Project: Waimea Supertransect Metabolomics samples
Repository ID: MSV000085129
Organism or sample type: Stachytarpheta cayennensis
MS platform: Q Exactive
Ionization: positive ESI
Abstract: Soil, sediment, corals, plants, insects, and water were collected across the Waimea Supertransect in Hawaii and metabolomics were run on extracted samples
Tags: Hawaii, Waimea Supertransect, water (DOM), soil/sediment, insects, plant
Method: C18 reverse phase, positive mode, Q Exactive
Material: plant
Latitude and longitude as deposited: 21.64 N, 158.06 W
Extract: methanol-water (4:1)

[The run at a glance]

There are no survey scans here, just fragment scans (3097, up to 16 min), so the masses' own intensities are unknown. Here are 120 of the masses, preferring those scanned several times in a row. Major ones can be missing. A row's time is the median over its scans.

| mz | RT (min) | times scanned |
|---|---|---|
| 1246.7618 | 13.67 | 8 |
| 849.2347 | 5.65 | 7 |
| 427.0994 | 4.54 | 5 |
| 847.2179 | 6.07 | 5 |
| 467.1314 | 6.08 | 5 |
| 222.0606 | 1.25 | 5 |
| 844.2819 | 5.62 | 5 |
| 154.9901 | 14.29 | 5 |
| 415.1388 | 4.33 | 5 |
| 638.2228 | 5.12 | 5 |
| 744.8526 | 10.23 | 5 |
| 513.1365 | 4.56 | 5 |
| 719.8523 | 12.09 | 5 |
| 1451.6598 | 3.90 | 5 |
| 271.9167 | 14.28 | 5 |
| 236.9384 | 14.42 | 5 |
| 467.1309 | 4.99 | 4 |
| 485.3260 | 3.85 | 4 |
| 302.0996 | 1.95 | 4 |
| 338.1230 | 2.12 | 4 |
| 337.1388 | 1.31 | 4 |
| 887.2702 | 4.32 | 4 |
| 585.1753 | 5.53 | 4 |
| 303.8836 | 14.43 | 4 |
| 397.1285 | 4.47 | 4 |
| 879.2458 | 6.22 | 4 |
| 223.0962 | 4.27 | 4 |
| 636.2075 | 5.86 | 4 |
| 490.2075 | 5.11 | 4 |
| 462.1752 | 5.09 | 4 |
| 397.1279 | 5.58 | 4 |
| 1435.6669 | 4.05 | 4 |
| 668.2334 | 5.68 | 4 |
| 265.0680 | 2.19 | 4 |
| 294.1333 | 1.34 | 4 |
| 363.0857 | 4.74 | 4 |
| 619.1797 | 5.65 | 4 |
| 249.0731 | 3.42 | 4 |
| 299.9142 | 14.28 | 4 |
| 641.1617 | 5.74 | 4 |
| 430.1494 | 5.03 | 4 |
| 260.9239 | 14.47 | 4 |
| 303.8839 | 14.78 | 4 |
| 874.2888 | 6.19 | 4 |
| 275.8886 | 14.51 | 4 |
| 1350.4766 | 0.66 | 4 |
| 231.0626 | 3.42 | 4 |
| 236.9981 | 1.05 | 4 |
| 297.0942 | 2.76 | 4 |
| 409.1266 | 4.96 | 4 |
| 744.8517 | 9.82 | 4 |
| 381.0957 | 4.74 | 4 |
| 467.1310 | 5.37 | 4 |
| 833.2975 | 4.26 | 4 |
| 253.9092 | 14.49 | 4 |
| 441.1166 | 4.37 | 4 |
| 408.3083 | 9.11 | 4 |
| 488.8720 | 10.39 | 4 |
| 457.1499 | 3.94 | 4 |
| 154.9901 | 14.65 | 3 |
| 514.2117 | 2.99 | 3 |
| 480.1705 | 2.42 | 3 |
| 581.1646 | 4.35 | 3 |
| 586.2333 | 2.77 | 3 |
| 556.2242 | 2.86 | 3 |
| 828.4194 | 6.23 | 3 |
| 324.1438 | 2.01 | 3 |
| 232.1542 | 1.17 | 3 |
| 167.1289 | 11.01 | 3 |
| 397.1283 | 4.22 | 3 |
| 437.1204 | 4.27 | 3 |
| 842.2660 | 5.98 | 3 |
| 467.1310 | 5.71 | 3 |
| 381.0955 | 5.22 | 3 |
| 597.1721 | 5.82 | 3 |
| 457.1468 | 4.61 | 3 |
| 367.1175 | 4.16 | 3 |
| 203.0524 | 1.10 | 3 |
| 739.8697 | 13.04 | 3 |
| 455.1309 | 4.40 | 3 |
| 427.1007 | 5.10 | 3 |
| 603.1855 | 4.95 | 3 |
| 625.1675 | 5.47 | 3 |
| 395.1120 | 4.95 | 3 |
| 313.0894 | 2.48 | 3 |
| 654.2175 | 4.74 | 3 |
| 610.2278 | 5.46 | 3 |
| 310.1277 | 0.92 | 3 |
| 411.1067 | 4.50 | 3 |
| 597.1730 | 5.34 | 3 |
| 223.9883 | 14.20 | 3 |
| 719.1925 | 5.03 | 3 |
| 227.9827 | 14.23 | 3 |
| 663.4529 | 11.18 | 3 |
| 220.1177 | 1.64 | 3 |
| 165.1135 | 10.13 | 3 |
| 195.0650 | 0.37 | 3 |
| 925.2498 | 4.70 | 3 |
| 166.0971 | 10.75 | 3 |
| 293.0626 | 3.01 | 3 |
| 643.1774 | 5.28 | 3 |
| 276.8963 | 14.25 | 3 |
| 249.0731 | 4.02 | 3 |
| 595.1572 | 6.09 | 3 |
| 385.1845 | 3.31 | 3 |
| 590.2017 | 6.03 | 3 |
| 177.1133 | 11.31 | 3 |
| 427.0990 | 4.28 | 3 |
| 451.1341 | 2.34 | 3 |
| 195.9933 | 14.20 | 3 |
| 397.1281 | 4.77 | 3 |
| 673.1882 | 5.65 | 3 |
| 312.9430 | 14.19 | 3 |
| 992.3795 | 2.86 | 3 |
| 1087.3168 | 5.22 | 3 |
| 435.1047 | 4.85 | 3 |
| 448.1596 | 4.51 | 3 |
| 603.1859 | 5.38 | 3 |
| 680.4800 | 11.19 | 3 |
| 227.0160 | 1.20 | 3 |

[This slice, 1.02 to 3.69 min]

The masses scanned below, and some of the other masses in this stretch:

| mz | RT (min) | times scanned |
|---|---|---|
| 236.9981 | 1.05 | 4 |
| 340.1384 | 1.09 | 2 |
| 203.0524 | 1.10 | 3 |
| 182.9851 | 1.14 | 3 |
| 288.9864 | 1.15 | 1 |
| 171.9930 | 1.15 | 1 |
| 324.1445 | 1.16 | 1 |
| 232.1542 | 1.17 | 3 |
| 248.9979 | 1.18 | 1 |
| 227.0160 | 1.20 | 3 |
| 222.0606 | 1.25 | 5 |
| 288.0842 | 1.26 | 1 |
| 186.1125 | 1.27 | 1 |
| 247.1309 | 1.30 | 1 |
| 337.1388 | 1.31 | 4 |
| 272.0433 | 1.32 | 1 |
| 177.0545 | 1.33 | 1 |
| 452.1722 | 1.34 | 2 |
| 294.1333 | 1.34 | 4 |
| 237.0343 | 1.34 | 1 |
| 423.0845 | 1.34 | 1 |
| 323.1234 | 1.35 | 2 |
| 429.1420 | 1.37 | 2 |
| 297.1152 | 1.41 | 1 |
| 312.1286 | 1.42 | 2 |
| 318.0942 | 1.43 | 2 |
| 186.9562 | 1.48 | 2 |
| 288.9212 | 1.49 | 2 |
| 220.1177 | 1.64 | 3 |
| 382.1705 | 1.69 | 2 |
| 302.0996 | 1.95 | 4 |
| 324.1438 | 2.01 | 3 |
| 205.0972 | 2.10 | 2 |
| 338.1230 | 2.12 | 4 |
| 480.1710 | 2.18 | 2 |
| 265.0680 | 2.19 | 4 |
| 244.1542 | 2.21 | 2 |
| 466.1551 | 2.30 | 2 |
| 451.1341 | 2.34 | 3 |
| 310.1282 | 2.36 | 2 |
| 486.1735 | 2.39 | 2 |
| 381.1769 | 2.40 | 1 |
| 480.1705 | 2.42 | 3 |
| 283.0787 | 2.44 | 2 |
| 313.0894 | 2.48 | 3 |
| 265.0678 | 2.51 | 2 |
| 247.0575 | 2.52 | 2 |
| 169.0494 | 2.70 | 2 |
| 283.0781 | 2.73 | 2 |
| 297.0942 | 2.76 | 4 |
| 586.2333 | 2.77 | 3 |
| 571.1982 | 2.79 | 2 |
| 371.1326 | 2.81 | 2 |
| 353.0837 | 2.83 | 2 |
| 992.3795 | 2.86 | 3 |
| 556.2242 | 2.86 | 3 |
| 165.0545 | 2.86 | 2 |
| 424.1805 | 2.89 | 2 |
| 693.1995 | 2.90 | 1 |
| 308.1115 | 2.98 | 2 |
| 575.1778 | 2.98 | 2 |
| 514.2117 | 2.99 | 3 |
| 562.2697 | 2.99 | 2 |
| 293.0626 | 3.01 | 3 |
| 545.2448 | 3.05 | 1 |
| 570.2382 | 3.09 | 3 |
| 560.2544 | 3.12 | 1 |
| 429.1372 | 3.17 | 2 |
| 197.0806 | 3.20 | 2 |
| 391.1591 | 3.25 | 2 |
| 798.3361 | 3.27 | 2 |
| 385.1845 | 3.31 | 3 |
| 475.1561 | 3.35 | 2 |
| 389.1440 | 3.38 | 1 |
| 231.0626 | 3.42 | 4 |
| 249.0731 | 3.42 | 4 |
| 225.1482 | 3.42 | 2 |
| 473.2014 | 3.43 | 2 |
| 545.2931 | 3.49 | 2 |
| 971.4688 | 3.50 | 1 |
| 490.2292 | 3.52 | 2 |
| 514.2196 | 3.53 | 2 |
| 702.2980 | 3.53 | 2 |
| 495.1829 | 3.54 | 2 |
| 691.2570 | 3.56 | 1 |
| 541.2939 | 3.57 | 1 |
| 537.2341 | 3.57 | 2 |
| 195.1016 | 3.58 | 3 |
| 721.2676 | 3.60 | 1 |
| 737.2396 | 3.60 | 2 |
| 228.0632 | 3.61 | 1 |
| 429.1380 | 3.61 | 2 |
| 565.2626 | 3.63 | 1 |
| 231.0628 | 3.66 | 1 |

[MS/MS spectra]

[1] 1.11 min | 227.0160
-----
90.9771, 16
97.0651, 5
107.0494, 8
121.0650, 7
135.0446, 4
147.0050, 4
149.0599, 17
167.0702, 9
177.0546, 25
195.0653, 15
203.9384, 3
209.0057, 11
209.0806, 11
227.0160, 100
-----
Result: Ion formula probably C7H8NaO7+.

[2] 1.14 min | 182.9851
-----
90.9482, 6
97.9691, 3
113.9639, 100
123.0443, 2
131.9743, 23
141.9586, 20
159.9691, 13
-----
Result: Reads as inorganic or metal-containing ion.

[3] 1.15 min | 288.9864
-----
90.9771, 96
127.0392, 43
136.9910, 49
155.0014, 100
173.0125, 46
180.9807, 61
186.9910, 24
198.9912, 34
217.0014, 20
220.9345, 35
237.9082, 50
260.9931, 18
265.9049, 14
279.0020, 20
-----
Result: Neutral losses: CO to 260.9931.

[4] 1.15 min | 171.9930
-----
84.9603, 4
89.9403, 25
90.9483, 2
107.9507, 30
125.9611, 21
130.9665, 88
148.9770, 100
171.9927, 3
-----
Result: Reads as inorganic or metal-containing ion.

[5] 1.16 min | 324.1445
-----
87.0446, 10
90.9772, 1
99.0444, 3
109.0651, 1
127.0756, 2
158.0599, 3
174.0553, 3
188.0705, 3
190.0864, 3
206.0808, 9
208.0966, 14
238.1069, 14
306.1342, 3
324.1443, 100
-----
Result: Ion formula probably C16H22NO6+. This scan alone may not settle the call.
Annotated peaks:
  87.0446 C4H7O2+
  99.0444 C5H7O2+
  109.0651 C7H9O+
  127.0756 C7H11O2+
  158.0599 C10H8NO+
  174.0553 C10H8NO2+
  188.0705 C11H10NO2+
  190.0864 C11H12NO2+
  206.0808 C11H12NO3+
  208.0966 C11H14NO3+
  238.1069 C12H16NO4+
  306.1342 C16H20NO5+
  324.1443 C16H22NO6+ precursor

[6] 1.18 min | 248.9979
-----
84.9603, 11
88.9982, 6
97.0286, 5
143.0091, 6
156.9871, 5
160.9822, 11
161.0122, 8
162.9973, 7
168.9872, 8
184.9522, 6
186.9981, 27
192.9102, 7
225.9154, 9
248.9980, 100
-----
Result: Reads as inorganic or metal-containing ion. This scan alone may not settle the call.

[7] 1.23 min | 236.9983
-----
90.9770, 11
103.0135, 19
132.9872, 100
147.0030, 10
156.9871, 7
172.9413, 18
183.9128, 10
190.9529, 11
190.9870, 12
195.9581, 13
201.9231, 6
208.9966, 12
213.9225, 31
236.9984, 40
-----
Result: Reads as inorganic or metal-containing ion.

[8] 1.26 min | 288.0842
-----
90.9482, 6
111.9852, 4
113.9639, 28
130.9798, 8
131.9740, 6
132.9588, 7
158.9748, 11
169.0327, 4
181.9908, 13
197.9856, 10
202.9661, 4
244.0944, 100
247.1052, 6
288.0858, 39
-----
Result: Ion formula probably C13H15NNaO5+. Another ion of the same compound would help confirm this.
Annotated peaks:
  244.0944 C12H15NNaO3+
  288.0858 C13H15NNaO5+ precursor

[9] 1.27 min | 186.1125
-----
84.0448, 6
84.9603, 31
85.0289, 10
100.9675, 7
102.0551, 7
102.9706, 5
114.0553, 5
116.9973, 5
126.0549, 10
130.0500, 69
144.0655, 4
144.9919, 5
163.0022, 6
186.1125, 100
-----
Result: Ion formula probably C9H16NO3+.
Annotated peaks:
  84.0448 C4H6NO+
  85.0289 C4H5O2+
  102.0551 C4H8NO2+
  114.0553 C5H8NO2+
  126.0549 C6H8NO2+
  130.0500 C5H8NO3+
  144.0655 C6H10NO3+
  186.1125 C9H16NO3+ precursor

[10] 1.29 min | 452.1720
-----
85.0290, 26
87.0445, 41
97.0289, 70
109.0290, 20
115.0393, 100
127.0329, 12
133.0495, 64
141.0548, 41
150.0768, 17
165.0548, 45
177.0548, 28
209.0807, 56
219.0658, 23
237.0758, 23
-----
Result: Small ions: 141.0548 C7H9O3+, 115.0393 C5H7O3+, 109.0290 C6H5O2+, 97.0289 C5H5O2+, 87.0445 C4H7O2+, 85.0290 C4H5O2+.

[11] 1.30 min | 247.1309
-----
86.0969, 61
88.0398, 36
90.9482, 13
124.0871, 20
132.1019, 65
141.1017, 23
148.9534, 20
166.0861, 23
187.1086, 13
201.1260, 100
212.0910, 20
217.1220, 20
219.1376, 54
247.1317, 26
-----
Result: Neutral losses: CO to 219.1376, CH2O to 217.1220, CH2O2 to 201.1260. Small ions: 124.0871 C6H10N3+, 88.0398 C3H6NO2+, 86.0969 C5H12N+.

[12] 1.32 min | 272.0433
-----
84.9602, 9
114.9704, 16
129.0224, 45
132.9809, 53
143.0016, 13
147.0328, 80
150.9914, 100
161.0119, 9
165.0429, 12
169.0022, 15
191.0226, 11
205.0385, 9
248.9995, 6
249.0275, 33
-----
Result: Probably not a sample metabolite as such: calcium adduct ion, CaC9H14NO6+.

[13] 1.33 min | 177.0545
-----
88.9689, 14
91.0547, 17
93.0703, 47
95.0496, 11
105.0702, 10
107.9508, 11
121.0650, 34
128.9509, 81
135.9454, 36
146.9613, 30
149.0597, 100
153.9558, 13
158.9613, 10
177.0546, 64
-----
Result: Ion formula probably C10H9O3+.
Annotated peaks:
  91.0547 C7H7+
  93.0703 C7H9+
  95.0496 C6H7O+
  105.0702 C8H9+
  121.0650 C8H9O+
  149.0597 C9H9O2+
  177.0546 C10H9O3+ precursor

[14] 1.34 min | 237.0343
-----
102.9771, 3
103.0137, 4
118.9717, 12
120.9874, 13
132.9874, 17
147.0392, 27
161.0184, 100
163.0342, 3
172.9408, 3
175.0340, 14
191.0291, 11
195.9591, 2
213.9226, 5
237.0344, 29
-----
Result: Reads as inorganic or metal-containing ion. This scan alone may not settle the call.

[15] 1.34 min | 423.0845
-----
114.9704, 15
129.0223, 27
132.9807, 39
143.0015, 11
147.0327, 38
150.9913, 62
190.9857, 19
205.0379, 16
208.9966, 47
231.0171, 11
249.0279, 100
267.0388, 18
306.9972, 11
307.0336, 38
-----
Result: Reads as metal adduct ion.

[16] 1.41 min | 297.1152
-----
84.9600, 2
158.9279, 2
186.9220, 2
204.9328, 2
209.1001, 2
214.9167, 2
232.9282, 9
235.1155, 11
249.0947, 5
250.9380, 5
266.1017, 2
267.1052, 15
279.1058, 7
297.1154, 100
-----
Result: Ion formula probably C14H18NO6+. The selected precursor is its M+1 isotope peak.

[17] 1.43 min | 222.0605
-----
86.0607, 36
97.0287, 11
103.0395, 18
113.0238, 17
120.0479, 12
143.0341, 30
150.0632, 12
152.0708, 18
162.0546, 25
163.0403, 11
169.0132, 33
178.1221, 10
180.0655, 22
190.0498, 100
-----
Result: Composition C7H12NO7+; not identified further. This scan alone may not settle the call.

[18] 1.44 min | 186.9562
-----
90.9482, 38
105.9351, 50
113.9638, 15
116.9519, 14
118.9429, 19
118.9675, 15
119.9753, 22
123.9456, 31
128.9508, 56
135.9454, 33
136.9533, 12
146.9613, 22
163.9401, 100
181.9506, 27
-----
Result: Reads as inorganic or metal-containing ion.

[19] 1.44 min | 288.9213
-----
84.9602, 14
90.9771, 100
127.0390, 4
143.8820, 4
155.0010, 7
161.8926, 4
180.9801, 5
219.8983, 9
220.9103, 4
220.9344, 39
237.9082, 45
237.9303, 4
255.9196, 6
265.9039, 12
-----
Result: Reads as inorganic or metal-containing ion.

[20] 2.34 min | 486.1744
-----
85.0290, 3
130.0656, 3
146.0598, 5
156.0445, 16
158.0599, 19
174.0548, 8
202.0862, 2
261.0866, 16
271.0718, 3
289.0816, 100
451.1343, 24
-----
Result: No confident match or formula.

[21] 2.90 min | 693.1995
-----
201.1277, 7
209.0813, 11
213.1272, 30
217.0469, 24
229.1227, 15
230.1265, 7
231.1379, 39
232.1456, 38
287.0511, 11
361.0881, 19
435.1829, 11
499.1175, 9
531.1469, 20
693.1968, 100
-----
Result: Neutral losses: C6H10O5 to 531.1469.

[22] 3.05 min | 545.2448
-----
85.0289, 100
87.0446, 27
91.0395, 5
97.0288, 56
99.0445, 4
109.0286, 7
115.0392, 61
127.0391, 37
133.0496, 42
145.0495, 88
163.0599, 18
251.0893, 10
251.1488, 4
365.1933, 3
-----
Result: Small ions: 127.0391 C6H7O3+, 115.0392 C5H7O3+, 109.0286 C6H5O2+, 97.0288 C5H5O2+, 91.0395 C3H7O3+, 87.0446 C4H7O2+, 85.0289 C4H5O2+.

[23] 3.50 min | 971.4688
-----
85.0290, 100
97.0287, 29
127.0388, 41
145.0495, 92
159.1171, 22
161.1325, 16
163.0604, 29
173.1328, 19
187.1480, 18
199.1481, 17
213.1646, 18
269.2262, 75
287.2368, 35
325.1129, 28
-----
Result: C44H75O23+; most likely C44H74O23 as [M+H]+. No structure assigned.
Annotated peaks:
  85.0290 C4H5O2+
  97.0287 C5H5O2+
  127.0388 C6H7O3+
  145.0495 C6H9O4+
  159.1171 C12H15+
  161.1325 C12H17+
  163.0604 C6H11O5+
  173.1328 C13H17+
  187.1480 C14H19+
  199.1481 C15H19+
  213.1646 C16H21+
  269.2262 C20H29+
  287.2368 C20H31O+
  325.1129 C12H21O10+

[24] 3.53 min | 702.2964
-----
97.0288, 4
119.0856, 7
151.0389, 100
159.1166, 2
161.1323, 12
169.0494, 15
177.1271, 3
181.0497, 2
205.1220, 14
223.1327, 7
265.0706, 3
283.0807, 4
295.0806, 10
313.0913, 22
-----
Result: Ion formula probably C32H48NO16+. Another ion of the same compound would help confirm this.
Annotated peaks:
  119.0856 C9H11+
  151.0389 C8H7O3+
  161.1323 C12H17+
  169.0494 C8H9O4+
  205.1220 C13H17O2+
  223.1327 C13H19O3+
  313.0913 C14H17O8+

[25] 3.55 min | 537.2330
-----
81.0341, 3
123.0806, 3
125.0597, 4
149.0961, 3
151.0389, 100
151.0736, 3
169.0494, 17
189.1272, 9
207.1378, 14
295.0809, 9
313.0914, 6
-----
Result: C27H37O11+; most likely C27H36O11 as [M+H]+. No structure assigned. Class: Tannins.
Annotated peaks:
  151.0389 C8H7O3+
  169.0494 C8H9O4+
  189.1272 C13H17O+
  207.1378 C13H19O2+
  295.0809 C14H15O7+
  313.0914 C14H17O8+

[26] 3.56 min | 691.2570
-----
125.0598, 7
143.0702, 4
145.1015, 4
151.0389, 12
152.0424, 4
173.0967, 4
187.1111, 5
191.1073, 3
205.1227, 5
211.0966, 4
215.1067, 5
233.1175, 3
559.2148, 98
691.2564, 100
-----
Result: Ion formula probably C32H44NaO15+.
Annotated peaks:
  125.0598 C7H9O2+
  143.0702 C7H11O3+
  151.0389 C8H7O3+
  173.0967 C12H13O+
  187.1111 C13H15O+
  205.1227 C13H17O2+
  215.1067 C14H15O2+
  559.2148 C27H36NaO11+
  691.2564 C32H44NaO15+ precursor

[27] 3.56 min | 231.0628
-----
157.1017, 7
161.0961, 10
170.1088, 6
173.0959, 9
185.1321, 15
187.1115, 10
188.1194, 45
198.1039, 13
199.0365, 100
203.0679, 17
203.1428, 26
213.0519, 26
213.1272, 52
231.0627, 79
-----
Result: C11H12NaO4+; most likely C11H12O4 as [M+Na]+. No structure assigned.

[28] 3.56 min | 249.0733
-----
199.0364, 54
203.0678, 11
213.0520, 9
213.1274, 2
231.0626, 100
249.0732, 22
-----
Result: [M+Na]+ of C11H14O5; best candidate, uncertain: Genipin, COC(=O)C1=COC(O)C2C(CO)=CCC12. Class: Prenol lipids.
Annotated peaks:
  203.0678 C10H12NaO3+
  231.0626 C11H12NaO4+
  249.0732 C11H14NaO5+ precursor
Ranked candidates for C11H14O5 [M+Na]+:
  Genipin, COC(=O)C1=COC(O)C2C(CO)=CCC12: 58%
  COC(=O)C1=C2CCC(C)=C2C(O)OC1O: 7%
  something else: 35%

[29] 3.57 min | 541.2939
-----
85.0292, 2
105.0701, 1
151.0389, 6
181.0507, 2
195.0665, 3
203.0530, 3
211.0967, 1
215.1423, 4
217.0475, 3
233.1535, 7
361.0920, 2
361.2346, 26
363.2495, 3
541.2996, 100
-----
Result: Small ions: 105.0701 C8H9+, 85.0292 C4H5O2+.

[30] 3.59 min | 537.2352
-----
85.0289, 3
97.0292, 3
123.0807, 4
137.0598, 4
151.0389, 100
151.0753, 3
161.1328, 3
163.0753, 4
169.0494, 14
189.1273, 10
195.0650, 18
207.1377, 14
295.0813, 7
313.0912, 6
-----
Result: Composition C27H37O11+; not identified further. Class: Tannins. This scan alone may not settle the call.
Annotated peaks:
  151.0389 C8H7O3+
  169.0494 C8H9O4+
  189.1273 C13H17O+
  195.0650 C10H11O4+
  207.1377 C13H19O2+
  295.0813 C14H15O7+
  313.0912 C14H17O8+

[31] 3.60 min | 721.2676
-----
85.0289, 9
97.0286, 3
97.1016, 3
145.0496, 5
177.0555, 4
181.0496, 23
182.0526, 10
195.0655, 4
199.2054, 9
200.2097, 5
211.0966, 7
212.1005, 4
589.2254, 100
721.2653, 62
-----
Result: Neutral losses: C5H8O4 to 589.2254. Small ions: 85.0289 C4H5O2+.

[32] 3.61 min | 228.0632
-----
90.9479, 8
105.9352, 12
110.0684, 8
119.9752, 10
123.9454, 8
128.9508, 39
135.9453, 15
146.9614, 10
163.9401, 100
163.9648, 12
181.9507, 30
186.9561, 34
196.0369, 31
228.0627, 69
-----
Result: Neutral losses: CH4O to 196.0369.

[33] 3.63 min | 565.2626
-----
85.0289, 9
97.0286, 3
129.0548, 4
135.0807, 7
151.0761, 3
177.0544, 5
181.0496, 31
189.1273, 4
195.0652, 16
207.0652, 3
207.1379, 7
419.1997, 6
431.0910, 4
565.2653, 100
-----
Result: Small ions: 151.0761 C9H11O2+, 135.0807 C9H11O+, 129.0548 C6H9O3+, 97.0286 C5H5O2+, 85.0289 C4H5O2+.

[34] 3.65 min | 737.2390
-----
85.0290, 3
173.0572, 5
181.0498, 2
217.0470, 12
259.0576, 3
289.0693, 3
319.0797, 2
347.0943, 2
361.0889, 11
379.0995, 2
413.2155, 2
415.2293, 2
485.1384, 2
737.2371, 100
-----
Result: Small ions: 85.0290 C4H5O2+.

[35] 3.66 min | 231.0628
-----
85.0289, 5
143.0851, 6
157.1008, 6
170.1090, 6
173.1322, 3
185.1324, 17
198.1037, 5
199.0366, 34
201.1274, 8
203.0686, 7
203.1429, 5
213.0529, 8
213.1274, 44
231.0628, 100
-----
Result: C11H12NaO4+; most likely C11H12O4 as [M+Na]+. No structure assigned.

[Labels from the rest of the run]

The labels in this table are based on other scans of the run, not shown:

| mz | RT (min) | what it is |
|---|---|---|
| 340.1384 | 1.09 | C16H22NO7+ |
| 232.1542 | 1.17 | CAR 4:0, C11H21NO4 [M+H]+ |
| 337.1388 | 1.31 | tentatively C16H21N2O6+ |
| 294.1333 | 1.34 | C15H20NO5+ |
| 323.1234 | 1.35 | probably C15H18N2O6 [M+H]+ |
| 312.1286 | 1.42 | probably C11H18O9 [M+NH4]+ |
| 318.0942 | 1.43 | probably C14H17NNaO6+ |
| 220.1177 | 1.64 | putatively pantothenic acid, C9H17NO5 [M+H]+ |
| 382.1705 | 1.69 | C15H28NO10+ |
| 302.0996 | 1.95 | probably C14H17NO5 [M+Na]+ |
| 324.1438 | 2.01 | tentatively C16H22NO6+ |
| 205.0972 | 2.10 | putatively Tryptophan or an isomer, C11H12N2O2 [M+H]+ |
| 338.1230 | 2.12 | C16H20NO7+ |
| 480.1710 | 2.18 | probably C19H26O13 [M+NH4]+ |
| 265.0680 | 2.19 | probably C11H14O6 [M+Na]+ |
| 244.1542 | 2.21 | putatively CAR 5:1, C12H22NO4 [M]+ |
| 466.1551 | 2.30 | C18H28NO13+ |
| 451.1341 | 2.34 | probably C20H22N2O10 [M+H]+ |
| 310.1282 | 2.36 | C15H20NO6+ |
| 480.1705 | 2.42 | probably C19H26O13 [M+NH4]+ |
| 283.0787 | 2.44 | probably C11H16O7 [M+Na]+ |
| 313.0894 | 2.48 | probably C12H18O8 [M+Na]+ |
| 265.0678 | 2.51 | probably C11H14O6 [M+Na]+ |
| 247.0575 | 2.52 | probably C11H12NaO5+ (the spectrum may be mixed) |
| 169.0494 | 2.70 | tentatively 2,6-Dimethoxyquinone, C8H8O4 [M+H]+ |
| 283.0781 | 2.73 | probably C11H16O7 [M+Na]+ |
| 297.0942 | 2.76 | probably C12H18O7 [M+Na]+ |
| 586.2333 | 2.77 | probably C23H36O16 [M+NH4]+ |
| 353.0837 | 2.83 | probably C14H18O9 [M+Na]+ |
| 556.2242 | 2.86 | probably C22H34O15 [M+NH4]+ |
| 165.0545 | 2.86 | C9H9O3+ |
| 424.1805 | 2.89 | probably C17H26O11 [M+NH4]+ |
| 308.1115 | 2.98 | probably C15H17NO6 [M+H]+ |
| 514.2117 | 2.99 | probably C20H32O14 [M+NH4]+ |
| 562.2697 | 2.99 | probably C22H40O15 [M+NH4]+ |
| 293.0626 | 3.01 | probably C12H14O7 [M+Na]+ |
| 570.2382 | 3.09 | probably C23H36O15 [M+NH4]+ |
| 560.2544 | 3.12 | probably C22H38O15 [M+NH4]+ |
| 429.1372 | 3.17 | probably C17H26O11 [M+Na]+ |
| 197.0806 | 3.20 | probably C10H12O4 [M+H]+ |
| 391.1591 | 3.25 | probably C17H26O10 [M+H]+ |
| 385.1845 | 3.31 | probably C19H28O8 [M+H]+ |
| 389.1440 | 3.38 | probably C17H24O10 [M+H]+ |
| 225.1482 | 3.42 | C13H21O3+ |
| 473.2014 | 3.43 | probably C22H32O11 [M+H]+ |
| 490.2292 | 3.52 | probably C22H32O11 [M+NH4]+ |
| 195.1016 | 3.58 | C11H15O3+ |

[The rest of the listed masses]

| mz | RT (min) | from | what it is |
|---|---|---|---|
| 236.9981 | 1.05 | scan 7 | probably an inorganic or metal-containing ion |
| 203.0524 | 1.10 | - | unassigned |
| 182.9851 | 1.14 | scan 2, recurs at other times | probably an inorganic or metal-containing ion (perhaps background, or a peak's tail) |
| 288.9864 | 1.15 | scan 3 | unassigned |
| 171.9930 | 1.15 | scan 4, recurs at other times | probably an inorganic or metal-containing ion (perhaps background, or a peak's tail) |
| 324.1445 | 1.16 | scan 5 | tentatively C16H22NO6+ |
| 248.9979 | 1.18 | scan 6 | probably an inorganic or metal-containing ion |
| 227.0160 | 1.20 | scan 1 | tentatively C7H8NaO7+ |
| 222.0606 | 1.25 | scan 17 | probably C7H12NO7+ |
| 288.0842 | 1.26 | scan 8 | tentatively C13H15NNaO5+ |
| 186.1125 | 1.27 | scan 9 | tentatively C9H16NO3+ |
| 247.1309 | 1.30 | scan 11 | unassigned |
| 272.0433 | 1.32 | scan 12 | probably a calcium adduct ion |
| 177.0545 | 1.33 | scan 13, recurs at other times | tentatively C10H9O3+ (perhaps background, or a peak's tail) |
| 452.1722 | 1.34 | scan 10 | unassigned |
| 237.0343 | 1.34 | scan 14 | probably an inorganic or metal-containing ion |
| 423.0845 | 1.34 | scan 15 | probably a metal adduct ion |
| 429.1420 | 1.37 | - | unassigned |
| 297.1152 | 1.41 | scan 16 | perhaps an isotope peak of C14H18NO6+ |
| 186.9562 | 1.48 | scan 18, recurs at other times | probably an inorganic or metal-containing ion (perhaps background, or a peak's tail) |
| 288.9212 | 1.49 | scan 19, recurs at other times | probably an inorganic or metal-containing ion (perhaps background, or a peak's tail) |
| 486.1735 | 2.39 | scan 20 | unassigned |
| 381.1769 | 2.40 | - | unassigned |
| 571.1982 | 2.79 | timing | probably [2M+Na]+ of the molecule that gives 297.0942 (C12H18O7) |
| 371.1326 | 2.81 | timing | probably [M+H-2H2O]+ of the molecule that gives 424.1805 (C17H26O11) |
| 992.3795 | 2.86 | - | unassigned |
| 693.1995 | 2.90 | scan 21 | unassigned |
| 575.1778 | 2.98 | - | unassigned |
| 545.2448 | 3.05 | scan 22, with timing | probably [M+H]+ of the molecule that gives 562.2697 (C22H40O15) |
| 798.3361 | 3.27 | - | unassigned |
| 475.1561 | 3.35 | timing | probably [2M+Na]+ of the molecule that gives 249.0731 (tentatively Genipin) |
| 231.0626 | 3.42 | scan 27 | probably C11H12O4 [M+Na]+ |
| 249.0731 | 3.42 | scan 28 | tentatively Genipin, C11H14O5 [M+Na]+ |
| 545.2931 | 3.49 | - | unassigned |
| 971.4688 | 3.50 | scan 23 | probably C44H74O23 [M+H]+ |
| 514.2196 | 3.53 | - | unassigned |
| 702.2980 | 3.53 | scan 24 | tentatively C32H48NO16+ |
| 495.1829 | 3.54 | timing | probably [M+Na]+ of the molecule that gives 490.2292 (C22H32O11) |
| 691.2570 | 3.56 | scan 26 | tentatively C32H44NaO15+ |
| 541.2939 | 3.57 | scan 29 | unassigned |
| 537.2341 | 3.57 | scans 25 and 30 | probably C27H36O11 [M+H]+ |
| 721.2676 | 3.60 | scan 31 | unassigned |
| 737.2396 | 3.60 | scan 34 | unassigned |
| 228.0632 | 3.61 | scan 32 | unassigned |
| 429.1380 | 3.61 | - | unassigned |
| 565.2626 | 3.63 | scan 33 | unassigned |
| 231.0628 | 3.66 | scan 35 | probably C11H12O4 [M+Na]+ |

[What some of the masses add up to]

- At 2.76 min, 2 masses probably come from one molecule, C12H18O7: 297.0942 [M+Na]+ and 571.1982 [2M+Na]+.
- At 2.89 min, 2 masses probably come from one molecule, C17H26O11: 424.1805 [M+NH4]+ and 371.1326 [M+H-2H2O]+.
- At 2.99 min, 2 masses probably come from one molecule, C22H40O15: 562.2697 [M+NH4]+ and 545.2448 [M+H]+.
- At 3.42 min, 2 masses probably come from one molecule, tentatively Genipin (C11H14O5): 249.0731 [M+Na]+ and 475.1561 [2M+Na]+.
- At 3.52 min, 2 masses probably come from one molecule, C22H32O11: 490.2292 [M+NH4]+ and 495.1829 [M+Na]+.